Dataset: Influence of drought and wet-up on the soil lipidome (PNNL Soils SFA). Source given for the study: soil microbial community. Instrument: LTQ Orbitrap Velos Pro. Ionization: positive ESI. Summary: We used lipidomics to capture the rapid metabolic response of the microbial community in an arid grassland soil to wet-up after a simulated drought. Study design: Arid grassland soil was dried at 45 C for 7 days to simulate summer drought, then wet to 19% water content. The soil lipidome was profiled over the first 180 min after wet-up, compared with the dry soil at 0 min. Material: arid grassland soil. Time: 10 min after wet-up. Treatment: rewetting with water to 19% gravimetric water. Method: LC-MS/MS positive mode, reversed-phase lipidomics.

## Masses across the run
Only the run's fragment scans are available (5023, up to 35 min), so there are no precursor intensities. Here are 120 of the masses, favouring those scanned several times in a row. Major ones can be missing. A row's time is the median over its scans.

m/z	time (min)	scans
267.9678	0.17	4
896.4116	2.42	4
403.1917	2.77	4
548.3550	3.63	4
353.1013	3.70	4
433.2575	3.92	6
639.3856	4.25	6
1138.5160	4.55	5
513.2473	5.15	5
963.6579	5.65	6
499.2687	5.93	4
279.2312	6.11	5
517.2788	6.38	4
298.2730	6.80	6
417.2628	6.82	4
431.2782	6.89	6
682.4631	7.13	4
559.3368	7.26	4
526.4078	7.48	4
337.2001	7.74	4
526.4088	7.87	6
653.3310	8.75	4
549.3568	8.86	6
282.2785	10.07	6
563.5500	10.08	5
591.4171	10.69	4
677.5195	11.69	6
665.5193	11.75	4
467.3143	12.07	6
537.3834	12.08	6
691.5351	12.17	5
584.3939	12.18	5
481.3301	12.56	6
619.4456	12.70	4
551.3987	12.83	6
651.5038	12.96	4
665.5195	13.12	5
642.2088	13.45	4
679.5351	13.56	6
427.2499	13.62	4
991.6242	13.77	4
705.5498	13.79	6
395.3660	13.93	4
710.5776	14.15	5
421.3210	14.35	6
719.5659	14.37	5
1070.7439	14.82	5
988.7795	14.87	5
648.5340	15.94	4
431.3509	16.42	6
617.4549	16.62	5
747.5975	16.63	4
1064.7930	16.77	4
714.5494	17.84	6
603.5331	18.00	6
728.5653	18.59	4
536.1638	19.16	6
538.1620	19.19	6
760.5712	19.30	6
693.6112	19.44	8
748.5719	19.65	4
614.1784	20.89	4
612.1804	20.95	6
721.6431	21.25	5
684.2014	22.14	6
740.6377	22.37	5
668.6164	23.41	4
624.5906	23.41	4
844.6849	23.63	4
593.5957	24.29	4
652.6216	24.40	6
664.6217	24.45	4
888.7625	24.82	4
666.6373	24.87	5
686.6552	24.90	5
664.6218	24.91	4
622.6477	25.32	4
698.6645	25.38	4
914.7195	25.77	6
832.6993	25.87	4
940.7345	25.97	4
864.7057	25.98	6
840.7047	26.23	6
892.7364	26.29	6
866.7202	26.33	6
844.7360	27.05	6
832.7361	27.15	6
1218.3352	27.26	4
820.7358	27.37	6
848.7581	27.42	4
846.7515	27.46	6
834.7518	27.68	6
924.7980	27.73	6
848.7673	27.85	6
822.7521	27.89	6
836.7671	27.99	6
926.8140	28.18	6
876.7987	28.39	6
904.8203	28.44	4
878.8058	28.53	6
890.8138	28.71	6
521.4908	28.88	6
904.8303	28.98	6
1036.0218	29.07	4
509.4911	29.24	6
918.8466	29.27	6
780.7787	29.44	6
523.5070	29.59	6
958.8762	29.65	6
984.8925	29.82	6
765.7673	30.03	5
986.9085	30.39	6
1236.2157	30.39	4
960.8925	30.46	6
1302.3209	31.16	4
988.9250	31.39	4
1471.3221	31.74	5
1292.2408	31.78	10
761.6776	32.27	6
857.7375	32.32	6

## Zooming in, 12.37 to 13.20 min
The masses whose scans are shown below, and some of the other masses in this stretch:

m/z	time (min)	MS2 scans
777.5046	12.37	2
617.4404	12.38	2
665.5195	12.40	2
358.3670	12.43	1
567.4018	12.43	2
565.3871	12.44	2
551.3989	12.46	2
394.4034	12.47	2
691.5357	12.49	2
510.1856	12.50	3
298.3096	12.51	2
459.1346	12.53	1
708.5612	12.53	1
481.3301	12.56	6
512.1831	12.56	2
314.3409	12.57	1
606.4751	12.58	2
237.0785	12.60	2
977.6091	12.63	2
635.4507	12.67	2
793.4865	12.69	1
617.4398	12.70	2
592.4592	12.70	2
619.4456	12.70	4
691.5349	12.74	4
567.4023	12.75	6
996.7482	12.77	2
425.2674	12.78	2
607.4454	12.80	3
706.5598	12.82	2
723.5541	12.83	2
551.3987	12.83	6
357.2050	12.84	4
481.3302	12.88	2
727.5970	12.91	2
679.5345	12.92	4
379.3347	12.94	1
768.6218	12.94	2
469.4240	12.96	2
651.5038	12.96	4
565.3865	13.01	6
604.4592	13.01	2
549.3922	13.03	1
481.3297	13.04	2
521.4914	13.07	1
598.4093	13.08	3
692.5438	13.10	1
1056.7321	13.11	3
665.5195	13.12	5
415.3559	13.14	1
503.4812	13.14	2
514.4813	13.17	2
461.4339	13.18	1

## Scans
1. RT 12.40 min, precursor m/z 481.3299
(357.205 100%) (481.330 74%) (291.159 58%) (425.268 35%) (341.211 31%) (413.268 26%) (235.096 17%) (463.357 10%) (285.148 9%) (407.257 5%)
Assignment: Tentative composition C31H45O4+. (p = 0.88).
Peaks:
  481.330 C31H45O4+ precursor
  425.268 C27H37O4+ (loss of C4H8)
  413.268 C26H37O4+ (loss of C5H8)
  407.257 C27H35O3+ (loss of C4H10O)
  357.205 C22H29O4+
  341.211 C22H29O3+
  291.159 C17H23O4+
  285.148 C18H21O3+
  235.096 C13H15O4+

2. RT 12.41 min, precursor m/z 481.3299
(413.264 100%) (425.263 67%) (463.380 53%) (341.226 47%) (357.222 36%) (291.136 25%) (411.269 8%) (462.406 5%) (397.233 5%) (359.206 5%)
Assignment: Tentative composition C31H45O4+. This scan alone may not settle the call. Some main peaks are unassigned, so the spectrum may be mixed.

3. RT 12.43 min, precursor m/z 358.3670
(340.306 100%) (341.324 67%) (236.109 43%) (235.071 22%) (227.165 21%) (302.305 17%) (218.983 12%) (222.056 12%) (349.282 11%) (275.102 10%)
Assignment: Tentative composition C22H48NO2+.

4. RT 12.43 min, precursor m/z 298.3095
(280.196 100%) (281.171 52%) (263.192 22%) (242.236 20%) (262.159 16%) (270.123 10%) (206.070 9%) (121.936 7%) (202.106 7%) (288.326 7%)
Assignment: Tentative composition C19H40NO+.

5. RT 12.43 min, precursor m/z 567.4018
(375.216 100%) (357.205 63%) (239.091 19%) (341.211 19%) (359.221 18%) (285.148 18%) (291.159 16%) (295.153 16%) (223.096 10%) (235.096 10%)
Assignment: Ion C36H55O5+, likely [M+H]+ of C36H54O5; structure open. (p = 0.90). Class: Prenol lipids.
Peaks:
  375.216 C22H31O5+
  359.221 C22H31O4+
  357.205 C22H29O4+
  341.211 C22H29O3+
  295.153 C16H23O5+
  291.159 C17H23O4+
  285.148 C18H21O3+
  239.091 C12H15O5+
  235.096 C13H15O4+
  223.096 C12H15O4+
Possible structures for C36H54O5 [M+H]+ (probability):
  CCC(C)C(=O)C12C(=O)C3(CC=C(C)CCC=C(C)C)CC(CC(C(C)(C)O)C(CC=C(C)C)(C3=O)C1=O)C2(C)C 6%
  CCC(C)C(=O)C1C(=O)C2(CC=C(C)C)OC(=O)C(CC=C(C)CCC=C(C)C)(CC(CC=C(C)C)C1(C)C)C2=O 4%
  none of these 90%

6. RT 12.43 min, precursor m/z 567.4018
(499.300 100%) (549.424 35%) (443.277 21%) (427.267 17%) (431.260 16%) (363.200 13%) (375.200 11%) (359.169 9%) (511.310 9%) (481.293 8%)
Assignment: Tentative composition C36H55O5+. This scan alone may not settle the call. Some main peaks are unassigned, so the spectrum may be mixed.

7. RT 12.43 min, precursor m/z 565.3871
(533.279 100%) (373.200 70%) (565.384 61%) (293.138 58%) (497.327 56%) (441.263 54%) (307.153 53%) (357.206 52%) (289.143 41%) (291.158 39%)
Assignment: Ion C36H53O5+, likely [M+H]+ of C36H52O5; structure open. (p = 0.77).
Peaks:
  565.384 C36H53O5+ precursor
  497.327 C31H45O5+ (loss of C5H8)
  441.263 C27H37O5+
  373.200 C22H29O5+
  357.206 C22H29O4+
  307.153 C17H23O5+
  293.138 C16H21O5+
  291.158 C17H23O4+
  289.143 C17H21O4+
Possible structures for C36H52O5 [M+H]+ (probability):
  CCC(C)C(=O)C12C(=O)C3=C(OC(C)(C)C4OC34)C(CC=C(C)C)(CC(CC=C(C)C)C1(C)CCC=C(C)C)C2=O (in silico) 10%
  CCC(C)C(=O)C12C(=O)C3(CC=C(C)CCC=C(C)C)CC(C(C4OC4(C)C)C(CC=C(C)C)(C3=O)C1=O)C2(C)C 4%
  none of these 86%

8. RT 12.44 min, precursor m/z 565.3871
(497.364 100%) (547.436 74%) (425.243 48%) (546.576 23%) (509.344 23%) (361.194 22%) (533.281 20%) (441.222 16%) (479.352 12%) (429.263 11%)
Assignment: Tentative composition C36H53O5+. This scan alone may not settle the call. Some main peaks are unassigned, so the spectrum may be mixed.

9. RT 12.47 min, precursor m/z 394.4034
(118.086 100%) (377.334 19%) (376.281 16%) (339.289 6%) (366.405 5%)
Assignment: Tentative composition C26H52NO+. This scan alone may not settle the call. Some main peaks are unassigned, so the spectrum may be mixed.

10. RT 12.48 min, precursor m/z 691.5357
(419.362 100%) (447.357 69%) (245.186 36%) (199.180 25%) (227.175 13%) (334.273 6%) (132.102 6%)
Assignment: Tentative composition C39H71N4O6+. (p = 0.54).
Peaks:
  447.357 C27H47N2O3+
  419.362 C26H47N2O2+
  334.273 C21H36NO2+
  245.186 C12H25N2O3+
  227.175 C12H23N2O2+
  199.180 C11H23N2O+
  132.102 C6H14NO2+

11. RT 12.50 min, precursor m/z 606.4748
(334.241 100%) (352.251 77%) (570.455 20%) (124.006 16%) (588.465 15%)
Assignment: Ion C33H68NO6S+, likely [M+H]+ of C33H67NO6S; structure open. (p = 0.86). Class: Fatty Acyls.
Peaks:
  588.465 C33H66NO5S+ (loss of H2O)
  570.455 C33H64NO4S+ (loss of 2 H2O)
  352.251 C17H38NO4S+
  334.241 C17H36NO3S+
  124.006 C2H6NO3S+
Possible structures for C33H67NO6S [M+H]+ (probability):
  CC(C)CCCCCCCCCCCC(O)C(=O)NC(CS(=O)(=O)O)C(O)CCCCCCCCCCCC(C)C (in silico) 7%
  CCCCCCCCCCCCCCC(O)C(=O)NC(CS(=O)(=O)O)C(O)CCCCCCCCCCCCCC 4%
  none of these 89%

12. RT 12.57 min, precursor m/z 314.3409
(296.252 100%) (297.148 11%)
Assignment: Tentative composition C20H44NO+. Some main peaks are unassigned, so the spectrum may be mixed.

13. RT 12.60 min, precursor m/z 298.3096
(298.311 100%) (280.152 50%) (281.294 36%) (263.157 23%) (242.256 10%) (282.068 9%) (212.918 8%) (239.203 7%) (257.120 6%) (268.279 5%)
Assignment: Tentative composition C19H40NO+. Some main peaks are unassigned, so the spectrum may be mixed.

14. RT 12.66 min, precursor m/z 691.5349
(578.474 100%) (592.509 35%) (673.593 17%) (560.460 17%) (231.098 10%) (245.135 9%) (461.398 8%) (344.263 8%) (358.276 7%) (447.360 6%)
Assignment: Reads as inorganic or metal-containing ion. This scan alone may not settle the call. (p = 0.76)

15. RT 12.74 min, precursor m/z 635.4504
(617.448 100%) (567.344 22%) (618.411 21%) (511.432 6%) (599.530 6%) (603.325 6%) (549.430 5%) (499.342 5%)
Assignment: Tentative composition C37H63O8+.

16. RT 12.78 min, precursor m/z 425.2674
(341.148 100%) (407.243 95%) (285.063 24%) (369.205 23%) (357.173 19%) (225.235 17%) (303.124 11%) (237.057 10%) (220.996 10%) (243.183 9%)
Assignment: Tentative composition C27H37O4+. This scan alone may not settle the call. Some main peaks are unassigned, so the spectrum may be mixed.

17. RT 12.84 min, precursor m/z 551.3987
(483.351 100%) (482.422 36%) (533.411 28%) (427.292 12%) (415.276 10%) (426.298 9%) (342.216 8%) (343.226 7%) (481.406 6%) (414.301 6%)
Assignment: Tentative composition C36H53O4+. The selected precursor is its M+2 isotope peak.

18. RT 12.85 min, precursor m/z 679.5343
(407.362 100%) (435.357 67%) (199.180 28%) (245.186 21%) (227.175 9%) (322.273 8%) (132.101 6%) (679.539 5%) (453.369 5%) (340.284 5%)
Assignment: Tentative composition C38H71N4O6+. (p = 0.58).
Peaks:
  679.539 C38H71N4O6+ precursor
  453.369 C26H49N2O4+
  435.357 C26H47N2O3+
  407.362 C25H47N2O2+
  340.284 C20H38NO3+
  322.273 C20H36NO2+
  245.186 C12H25N2O3+
  227.175 C12H23N2O2+
  199.180 C11H23N2O+
  132.101 C6H14NO2+

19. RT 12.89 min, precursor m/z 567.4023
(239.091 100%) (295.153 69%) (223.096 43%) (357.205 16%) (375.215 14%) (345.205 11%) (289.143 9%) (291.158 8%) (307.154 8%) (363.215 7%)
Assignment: [M+H]+ of C36H54O5; a weak lead is Furoadhyperforin B, CCC(C)C(=O)C12C(=O)C3=C(OC(C(C)(C)O)C3)C(CC=C(C)C)(CC(CC=C(C)C)C1(C)CCC=C(C)C)C2=O or something close to it. (p = 0.52). Class: Prenol lipids.
Peaks:
  375.215 C22H31O5+
  363.215 C21H31O5+
  357.205 C22H29O4+
  345.205 C21H29O4+
  307.154 C17H23O5+
  295.153 C16H23O5+
  291.158 C17H23O4+
  289.143 C17H21O4+
  239.091 C12H15O5+
  223.096 C12H15O4+

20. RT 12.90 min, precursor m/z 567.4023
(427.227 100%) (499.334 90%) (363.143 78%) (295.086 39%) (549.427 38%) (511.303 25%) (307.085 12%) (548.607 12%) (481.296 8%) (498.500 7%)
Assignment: Composition C36H55O5+; not identified further. This scan alone may not settle the call. Some main peaks are unassigned, so the spectrum may be mixed.

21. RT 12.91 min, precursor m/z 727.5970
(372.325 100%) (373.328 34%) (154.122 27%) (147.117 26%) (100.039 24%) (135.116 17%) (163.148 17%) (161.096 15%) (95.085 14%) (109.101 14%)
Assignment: Fragments with one fitting formula: 163.148 C12H19+, 154.122 C9H16NO+, 147.117 C11H15+, 135.116 C10H15+, 109.101 C8H13+, 100.039 C4H6NO2+, 95.085 C7H11+. Formula: undetermined. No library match.

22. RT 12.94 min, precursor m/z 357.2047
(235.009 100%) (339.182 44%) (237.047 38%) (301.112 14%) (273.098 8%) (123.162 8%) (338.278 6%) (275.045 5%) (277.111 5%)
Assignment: Composition C22H29O4+; not identified further. This scan alone may not settle the call. Some main peaks are unassigned, so the spectrum may be mixed.

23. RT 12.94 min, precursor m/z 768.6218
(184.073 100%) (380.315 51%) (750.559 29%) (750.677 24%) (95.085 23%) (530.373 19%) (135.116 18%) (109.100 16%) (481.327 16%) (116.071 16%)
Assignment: Tentatively the lipid PE O-40:2 (C45H88NO7P, [M+H-H2O]+). This scan alone may not settle the call. (p = 0.69).
Peaks:
  380.315 C23H42NO3+
  184.073 C5H15NO4P+
  135.116 C10H15+
  116.071 C5H10NO2+
  109.100 C8H13+
  95.085 C7H11+

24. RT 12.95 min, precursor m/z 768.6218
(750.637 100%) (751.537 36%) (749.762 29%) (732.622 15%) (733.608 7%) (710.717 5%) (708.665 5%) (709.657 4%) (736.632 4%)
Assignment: Tentative composition C45H87NO6P+. This scan alone may not settle the call. Some main peaks are unassigned, so the spectrum may be mixed.

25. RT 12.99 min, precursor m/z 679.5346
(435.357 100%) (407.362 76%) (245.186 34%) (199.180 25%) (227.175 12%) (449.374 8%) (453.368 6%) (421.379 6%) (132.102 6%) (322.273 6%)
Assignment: Tentative composition C38H71N4O6+. (p = 0.58).
Peaks:
  453.368 C26H49N2O4+
  449.374 C27H49N2O3+
  435.357 C26H47N2O3+
  421.379 C26H49N2O2+
  407.362 C25H47N2O2+
  322.273 C20H36NO2+
  245.186 C12H25N2O3+
  227.175 C12H23N2O2+
  199.180 C11H23N2O+
  132.102 C6H14NO2+

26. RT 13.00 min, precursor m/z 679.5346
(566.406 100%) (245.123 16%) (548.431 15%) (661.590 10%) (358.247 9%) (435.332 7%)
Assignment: Ranked ion formulas (unconfirmed): C36H76N2O7P+, score 0.09. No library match.

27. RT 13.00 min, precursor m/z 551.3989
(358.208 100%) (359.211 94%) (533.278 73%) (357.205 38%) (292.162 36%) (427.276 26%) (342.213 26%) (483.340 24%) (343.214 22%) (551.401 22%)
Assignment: Tentative composition C36H53O4+. The selected precursor is its M+2 isotope peak.

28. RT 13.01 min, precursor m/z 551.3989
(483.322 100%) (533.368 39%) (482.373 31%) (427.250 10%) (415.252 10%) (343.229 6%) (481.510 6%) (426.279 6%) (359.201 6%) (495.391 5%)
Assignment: Tentative composition C36H53O4+. The selected precursor is its M+2 isotope peak.

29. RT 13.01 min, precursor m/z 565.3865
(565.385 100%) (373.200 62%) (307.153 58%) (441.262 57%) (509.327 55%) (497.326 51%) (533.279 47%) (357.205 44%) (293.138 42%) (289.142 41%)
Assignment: Ion C36H53O5+, likely [M+H]+ of C36H52O5; structure open. (p = 0.73).
Peaks:
  565.385 C36H53O5+ precursor
  509.327 C32H45O5+ (loss of C4H8)
  497.326 C31H45O5+ (loss of C5H8)
  441.262 C27H37O5+
  373.200 C22H29O5+
  357.205 C22H29O4+
  307.153 C17H23O5+
  293.138 C16H21O5+
  289.142 C17H21O4+

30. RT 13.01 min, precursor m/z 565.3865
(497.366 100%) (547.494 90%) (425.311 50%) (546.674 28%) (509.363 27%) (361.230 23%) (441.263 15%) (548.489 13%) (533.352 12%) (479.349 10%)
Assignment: Composition C36H53O5+; not identified further. This scan alone may not settle the call. Some main peaks are unassigned, so the spectrum may be mixed.

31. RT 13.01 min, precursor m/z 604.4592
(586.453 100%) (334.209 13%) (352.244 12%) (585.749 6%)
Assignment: Composition C33H66NO6S+; not identified further. This scan alone may not settle the call.

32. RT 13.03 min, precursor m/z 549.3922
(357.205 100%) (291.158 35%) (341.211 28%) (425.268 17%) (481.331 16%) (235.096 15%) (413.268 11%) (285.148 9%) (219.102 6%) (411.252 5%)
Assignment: Tentative composition C36H53O4+. (p = 0.79). Class: Prenol lipids.
Peaks:
  481.331 C31H45O4+ (loss of C5H8)
  425.268 C27H37O4+
  413.268 C26H37O4+
  411.252 C26H35O4+
  357.205 C22H29O4+
  341.211 C22H29O3+
  291.158 C17H23O4+
  285.148 C18H21O3+
  235.096 C13H15O4+
  219.102 C13H15O3+

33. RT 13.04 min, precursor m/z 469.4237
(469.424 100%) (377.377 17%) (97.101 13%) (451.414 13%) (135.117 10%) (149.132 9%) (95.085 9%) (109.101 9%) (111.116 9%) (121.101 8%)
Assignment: Tentatively the lipid MG 26:1 (C29H56O4, [M+H]+). (p = 0.61).
Peaks:
  469.424 C29H57O4+ precursor
  451.414 C29H55O3+ (loss of H2O)
  377.377 C26H49O+ (loss of C3H8O3)
  149.132 C11H17+
  135.117 C10H15+
  121.101 C9H13+
  111.116 C8H15+
  109.101 C8H13+
  97.101 C7H13+
  95.085 C7H11+

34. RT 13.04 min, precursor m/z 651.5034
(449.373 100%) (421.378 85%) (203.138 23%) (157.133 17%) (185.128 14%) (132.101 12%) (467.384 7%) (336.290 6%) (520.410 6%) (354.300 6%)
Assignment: Fragments with one fitting formula: 157.133 C8H17N2O+, 132.101 C6H14NO2+. Formula: undetermined. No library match.

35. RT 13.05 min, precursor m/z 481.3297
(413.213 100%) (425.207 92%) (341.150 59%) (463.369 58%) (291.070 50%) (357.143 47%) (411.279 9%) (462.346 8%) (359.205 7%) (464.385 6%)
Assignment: Tentative composition C31H45O4+. This scan alone may not settle the call. Some main peaks are unassigned, so the spectrum may be mixed.

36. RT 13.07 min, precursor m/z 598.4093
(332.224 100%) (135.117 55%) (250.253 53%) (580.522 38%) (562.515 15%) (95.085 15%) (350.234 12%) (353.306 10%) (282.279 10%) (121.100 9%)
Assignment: Fragments with one fitting formula: 135.117 C10H15+, 121.100 C9H13+, 95.085 C7H11+. Formula: undetermined. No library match.

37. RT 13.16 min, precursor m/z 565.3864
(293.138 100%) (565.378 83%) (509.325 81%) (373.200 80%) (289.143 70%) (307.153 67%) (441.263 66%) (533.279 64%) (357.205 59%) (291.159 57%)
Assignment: Losses from the precursor: C4H8 to 509.325. Ranked ion formulas (unconfirmed): C36H53O5+, score 0.68. Under C36H53O5+: fragments: 509.325 C32H45O5+, 441.263 C27H37O5+, 373.200 C22H29O5+, 357.205 C22H29O4+, 307.153 C17H23O5+, 293.138 C16H21O5+, 291.159 C17H23O4+, 289.143 C17H21O4+. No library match.

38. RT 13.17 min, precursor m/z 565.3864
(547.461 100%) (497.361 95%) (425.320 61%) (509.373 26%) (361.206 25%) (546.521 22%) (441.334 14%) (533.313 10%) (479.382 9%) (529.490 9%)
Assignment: Tentative composition C36H53O5+. This scan alone may not settle the call. Some main peaks are unassigned, so the spectrum may be mixed.

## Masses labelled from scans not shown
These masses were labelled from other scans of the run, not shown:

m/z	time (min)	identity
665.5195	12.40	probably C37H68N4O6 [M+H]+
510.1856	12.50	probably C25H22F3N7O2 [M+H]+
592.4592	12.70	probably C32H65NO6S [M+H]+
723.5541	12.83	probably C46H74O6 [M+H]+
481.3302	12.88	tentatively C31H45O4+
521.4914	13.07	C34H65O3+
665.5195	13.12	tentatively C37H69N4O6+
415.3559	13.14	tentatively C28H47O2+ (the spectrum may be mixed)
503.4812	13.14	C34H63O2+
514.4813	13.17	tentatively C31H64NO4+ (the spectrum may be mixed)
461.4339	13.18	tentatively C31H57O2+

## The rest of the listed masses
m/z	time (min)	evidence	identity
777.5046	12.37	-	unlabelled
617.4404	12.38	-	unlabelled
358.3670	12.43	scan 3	tentatively C22H48NO2+
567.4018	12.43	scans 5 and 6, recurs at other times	probably C36H54O5 [M+H]+ (perhaps background, or a peak's tail)
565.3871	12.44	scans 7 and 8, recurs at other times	probably C36H52O5 [M+H]+ (perhaps background, or a peak's tail)
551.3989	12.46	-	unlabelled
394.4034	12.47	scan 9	tentatively C26H52NO+ (the spectrum may be mixed)
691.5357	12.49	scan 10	tentatively C39H71N4O6+
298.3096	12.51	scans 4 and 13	tentatively C19H40NO+
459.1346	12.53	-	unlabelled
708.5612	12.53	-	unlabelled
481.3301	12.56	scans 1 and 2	tentatively C31H45O4+
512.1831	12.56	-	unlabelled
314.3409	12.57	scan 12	tentatively C20H44NO+ (the spectrum may be mixed)
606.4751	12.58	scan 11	probably C33H67NO6S [M+H]+
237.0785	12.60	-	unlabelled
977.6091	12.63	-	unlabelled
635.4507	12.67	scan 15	tentatively C37H63O8+
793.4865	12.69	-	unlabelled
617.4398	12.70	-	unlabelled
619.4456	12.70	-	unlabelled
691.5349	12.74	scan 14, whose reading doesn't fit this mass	unlabelled
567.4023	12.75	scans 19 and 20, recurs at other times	tentatively Furoadhyperforin B or an isomer, C36H54O5 [M+H]+ (perhaps background, or a peak's tail)
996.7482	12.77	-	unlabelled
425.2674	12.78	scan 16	tentatively C27H37O4+ (the spectrum may be mixed)
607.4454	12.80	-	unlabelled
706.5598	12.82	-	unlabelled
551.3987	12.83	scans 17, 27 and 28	perhaps an isotope peak of C36H53O4+
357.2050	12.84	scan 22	probably C22H29O4+ (the spectrum may be mixed)
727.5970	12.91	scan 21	unlabelled
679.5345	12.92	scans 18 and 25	tentatively C38H71N4O6+
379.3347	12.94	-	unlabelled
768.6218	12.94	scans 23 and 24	tentatively PE O-40:2, C45H88NO7P [M+H-H2O]+
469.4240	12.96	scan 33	tentatively MG 26:1, C29H56O4 [M+H]+
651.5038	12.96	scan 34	unlabelled
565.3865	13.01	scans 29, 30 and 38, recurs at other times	probably C36H52O5 [M+H]+ (perhaps background, or a peak's tail)
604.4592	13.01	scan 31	probably C33H66NO6S+
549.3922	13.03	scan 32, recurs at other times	tentatively C36H53O4+ (perhaps background, or a peak's tail)
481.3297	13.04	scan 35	tentatively C31H45O4+ (the spectrum may be mixed)
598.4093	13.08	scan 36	unlabelled
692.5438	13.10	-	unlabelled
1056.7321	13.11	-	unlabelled